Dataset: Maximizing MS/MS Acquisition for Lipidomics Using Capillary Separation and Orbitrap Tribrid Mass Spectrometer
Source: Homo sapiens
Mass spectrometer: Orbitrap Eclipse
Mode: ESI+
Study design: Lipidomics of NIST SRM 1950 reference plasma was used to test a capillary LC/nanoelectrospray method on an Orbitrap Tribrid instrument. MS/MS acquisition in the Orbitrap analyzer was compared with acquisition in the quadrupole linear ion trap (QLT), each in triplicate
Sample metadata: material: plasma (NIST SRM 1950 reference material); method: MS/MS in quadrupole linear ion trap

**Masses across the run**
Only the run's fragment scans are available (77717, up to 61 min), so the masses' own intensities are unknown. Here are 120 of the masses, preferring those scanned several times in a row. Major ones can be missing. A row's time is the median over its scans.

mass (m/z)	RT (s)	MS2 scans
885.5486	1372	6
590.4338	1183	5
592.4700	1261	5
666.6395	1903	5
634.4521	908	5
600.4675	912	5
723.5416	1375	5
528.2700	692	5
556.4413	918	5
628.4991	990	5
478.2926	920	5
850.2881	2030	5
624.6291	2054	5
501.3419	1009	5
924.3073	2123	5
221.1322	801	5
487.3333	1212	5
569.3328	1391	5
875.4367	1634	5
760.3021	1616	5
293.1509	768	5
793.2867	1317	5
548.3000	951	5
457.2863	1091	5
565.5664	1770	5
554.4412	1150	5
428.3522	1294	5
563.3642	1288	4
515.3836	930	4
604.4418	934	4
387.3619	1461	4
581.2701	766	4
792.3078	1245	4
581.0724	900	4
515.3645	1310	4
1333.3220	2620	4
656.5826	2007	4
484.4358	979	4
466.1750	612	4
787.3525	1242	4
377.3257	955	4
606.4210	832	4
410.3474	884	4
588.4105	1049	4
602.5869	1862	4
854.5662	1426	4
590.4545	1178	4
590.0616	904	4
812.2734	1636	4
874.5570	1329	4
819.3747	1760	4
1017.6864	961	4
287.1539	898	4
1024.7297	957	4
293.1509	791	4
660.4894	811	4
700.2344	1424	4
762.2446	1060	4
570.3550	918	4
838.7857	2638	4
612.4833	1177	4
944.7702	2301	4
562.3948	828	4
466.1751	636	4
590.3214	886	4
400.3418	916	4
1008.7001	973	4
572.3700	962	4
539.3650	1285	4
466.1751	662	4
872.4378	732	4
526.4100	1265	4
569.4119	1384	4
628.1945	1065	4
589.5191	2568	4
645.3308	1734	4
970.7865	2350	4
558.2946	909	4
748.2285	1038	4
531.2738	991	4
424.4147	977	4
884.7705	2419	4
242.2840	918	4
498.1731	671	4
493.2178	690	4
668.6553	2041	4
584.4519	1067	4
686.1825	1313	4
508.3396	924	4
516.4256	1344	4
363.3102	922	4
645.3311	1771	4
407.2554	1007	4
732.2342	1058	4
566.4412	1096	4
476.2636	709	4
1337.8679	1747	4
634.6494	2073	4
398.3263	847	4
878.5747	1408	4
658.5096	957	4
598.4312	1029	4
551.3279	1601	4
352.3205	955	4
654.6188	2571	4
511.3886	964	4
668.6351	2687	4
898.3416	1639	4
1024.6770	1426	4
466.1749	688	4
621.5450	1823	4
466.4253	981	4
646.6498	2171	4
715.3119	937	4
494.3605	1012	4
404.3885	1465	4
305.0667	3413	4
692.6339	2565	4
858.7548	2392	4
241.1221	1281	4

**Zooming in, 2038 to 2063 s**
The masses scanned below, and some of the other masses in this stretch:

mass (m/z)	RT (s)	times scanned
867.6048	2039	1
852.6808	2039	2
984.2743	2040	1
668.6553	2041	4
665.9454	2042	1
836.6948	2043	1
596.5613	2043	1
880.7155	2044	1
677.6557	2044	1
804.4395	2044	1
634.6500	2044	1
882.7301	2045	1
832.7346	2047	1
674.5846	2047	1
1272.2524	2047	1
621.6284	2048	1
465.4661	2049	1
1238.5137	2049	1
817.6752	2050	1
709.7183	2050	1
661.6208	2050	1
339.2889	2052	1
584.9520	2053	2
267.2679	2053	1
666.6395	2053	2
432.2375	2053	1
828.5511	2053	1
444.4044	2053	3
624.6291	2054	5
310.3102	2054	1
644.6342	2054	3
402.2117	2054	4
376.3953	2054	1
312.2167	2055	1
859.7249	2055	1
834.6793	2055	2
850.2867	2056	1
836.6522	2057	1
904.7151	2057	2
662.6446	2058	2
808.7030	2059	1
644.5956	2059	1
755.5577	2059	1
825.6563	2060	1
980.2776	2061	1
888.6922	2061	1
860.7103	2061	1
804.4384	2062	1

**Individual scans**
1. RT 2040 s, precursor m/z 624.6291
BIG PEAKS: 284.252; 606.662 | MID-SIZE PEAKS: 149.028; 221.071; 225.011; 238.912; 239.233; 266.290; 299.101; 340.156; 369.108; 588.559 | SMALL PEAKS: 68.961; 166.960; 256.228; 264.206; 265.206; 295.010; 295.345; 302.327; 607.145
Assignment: Ion formula C40H82NO3+; adduct and structure open. This scan alone may not settle the call. Some main peaks are unassigned, so the spectrum may be mixed.

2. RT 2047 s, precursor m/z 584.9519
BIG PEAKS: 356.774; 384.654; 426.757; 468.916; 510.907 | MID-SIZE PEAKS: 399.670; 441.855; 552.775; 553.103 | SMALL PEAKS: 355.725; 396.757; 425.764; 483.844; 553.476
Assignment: Reads as inorganic or metal-containing ion.

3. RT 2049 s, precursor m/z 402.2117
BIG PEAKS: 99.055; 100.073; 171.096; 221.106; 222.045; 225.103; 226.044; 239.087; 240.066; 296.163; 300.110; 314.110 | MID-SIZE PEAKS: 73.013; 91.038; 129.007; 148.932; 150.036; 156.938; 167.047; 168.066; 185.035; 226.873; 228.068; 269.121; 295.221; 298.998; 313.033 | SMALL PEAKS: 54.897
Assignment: Reads as siloxane background ion. This scan alone may not settle the call.

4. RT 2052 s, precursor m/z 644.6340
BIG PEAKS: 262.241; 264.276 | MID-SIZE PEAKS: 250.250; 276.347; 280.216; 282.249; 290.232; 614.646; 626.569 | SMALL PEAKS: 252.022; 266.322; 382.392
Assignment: Ion formula probably C43H82NO2+. This scan alone may not settle the call. Some main peaks are unassigned, so the spectrum may be mixed.

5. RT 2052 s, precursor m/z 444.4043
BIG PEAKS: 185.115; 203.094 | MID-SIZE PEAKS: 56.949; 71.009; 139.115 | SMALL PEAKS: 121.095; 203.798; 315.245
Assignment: Ion formula probably C26H54NO4+.

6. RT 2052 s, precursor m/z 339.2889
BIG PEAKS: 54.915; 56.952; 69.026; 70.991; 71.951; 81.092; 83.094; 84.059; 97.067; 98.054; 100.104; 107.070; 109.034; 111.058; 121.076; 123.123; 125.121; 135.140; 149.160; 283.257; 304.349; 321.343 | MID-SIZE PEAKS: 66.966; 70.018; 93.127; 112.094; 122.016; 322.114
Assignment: Ion formula probably C21H39O3+. May be an in-source fragment. Some main peaks are unassigned, so the spectrum may be mixed.

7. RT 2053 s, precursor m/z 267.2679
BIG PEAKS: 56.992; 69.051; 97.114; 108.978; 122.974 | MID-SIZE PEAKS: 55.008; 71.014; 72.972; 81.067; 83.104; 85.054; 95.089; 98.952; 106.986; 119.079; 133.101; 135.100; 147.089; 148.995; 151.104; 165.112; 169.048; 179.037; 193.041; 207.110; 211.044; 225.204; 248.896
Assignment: No annotation.

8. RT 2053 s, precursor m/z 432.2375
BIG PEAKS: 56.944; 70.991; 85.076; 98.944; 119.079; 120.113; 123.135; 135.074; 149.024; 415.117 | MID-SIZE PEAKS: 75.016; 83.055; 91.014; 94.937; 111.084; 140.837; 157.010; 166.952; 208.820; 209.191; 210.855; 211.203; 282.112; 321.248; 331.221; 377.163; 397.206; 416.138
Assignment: Unknown.

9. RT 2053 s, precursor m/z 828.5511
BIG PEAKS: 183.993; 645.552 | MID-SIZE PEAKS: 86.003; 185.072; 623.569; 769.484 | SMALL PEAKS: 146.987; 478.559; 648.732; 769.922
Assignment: Ion formula probably C46H80NNaO8P+. This ion alone may not settle the call.

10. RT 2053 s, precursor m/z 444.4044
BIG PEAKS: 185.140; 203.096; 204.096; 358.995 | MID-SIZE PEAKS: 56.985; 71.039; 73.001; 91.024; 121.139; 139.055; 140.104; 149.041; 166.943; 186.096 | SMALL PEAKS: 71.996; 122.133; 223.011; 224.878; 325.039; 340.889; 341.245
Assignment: Ion formula probably C26H54NO4+. This scan alone may not settle the call. Some main peaks are unassigned, so the spectrum may be mixed.

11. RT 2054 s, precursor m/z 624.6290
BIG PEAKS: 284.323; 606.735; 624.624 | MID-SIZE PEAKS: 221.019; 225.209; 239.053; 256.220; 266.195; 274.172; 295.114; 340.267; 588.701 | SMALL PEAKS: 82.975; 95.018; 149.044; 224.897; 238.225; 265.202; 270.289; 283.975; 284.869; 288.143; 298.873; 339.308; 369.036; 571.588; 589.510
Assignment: Ion formula probably C40H82NO3+. This scan alone may not settle the call. Some main peaks are unassigned, so the spectrum may be mixed.

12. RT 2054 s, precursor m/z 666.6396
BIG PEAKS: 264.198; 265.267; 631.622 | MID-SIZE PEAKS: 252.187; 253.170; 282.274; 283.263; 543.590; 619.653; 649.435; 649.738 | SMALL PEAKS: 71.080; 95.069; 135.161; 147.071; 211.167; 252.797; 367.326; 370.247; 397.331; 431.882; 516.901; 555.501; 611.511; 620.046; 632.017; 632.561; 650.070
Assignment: Likely formula C42H83NO4 ([M+H]+, ion C42H84NO4+).

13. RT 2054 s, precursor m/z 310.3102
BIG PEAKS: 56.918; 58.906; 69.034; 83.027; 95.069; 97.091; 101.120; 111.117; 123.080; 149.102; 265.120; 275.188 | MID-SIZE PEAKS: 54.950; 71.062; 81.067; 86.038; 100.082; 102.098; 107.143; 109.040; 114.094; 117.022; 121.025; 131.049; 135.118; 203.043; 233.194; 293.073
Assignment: Ion formula probably C20H40NO+. Some main peaks are unassigned, so the spectrum may be mixed.

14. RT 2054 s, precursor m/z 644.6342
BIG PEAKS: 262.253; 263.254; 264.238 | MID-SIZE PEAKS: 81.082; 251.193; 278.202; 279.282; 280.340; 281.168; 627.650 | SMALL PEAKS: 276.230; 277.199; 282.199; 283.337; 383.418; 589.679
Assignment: Ion formula probably C43H82NO2+. Some main peaks are unassigned, so the spectrum may be mixed.

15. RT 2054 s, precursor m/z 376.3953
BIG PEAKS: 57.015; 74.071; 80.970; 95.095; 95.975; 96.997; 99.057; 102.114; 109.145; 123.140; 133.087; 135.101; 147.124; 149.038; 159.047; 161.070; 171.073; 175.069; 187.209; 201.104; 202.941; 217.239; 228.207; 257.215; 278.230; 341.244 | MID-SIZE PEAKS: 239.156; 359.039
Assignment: No confident match or formula.

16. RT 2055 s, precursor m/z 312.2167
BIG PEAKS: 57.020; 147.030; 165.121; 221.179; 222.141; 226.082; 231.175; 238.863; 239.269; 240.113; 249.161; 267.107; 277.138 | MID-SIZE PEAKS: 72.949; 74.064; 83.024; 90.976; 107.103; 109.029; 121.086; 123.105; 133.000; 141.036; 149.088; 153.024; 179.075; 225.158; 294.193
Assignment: Ion formula probably C17H30NO4+.

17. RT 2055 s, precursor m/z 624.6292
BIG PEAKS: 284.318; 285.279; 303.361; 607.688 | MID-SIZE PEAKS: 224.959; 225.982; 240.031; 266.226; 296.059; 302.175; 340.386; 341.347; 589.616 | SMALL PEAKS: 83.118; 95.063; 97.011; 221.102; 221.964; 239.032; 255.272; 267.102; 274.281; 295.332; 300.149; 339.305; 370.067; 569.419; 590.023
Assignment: Ion formula probably C40H82NO3+. This scan alone may not settle the call. Some main peaks are unassigned, so the spectrum may be mixed.

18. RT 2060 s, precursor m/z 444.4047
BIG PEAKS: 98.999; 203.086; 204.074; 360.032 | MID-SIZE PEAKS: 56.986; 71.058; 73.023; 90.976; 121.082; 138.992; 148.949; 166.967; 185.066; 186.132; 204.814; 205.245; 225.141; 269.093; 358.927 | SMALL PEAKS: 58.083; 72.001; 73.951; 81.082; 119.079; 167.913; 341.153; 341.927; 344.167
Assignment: Ion formula C26H54NO4+; adduct and structure open. This scan alone may not settle the call. Some main peaks are unassigned, so the spectrum may be mixed.

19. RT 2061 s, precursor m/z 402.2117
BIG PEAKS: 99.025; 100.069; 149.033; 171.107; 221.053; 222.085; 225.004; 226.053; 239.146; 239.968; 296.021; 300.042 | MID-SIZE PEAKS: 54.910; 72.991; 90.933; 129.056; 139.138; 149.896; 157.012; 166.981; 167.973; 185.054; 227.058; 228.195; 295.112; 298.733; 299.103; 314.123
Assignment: Reads as siloxane background ion. This scan alone may not settle the call.

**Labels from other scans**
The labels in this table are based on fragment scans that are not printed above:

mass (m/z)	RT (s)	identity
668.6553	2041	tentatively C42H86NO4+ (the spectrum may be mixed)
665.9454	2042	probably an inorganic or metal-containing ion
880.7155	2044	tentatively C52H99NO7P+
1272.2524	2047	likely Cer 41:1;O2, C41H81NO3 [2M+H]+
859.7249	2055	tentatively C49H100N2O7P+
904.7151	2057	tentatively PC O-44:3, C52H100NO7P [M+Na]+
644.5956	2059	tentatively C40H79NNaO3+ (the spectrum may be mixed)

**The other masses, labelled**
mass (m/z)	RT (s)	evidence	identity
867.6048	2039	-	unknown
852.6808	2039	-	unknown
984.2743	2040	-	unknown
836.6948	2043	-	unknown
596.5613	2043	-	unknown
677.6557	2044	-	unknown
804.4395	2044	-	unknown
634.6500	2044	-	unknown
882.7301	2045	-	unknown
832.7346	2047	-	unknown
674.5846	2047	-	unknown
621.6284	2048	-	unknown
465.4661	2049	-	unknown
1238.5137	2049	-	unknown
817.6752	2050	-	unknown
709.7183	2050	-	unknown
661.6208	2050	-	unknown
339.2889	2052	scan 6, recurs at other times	tentatively C21H39O3+ (the spectrum may be mixed) (perhaps background, or a peak's tail)
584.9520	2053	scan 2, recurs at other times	probably an inorganic or metal-containing ion (perhaps background, or a peak's tail)
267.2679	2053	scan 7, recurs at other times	unknown (perhaps background, or a peak's tail)
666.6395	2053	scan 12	probably C42H83NO4 [M+H]+
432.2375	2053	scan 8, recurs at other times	unknown (perhaps background, or a peak's tail)
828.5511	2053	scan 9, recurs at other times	tentatively C46H80NNaO8P+ (perhaps background, or a peak's tail)
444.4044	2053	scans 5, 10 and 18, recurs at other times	tentatively C26H54NO4+ (perhaps background, or a peak's tail)
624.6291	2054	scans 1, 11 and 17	probably C40H82NO3+ (the spectrum may be mixed)
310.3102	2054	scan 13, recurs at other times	tentatively C20H40NO+ (the spectrum may be mixed) (perhaps background, or a peak's tail)
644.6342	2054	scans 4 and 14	tentatively C43H82NO2+ (the spectrum may be mixed)
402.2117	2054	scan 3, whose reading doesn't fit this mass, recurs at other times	unknown (perhaps background, or a peak's tail)
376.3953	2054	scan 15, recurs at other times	unknown (perhaps background, or a peak's tail)
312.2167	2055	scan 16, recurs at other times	tentatively C17H30NO4+ (perhaps background, or a peak's tail)
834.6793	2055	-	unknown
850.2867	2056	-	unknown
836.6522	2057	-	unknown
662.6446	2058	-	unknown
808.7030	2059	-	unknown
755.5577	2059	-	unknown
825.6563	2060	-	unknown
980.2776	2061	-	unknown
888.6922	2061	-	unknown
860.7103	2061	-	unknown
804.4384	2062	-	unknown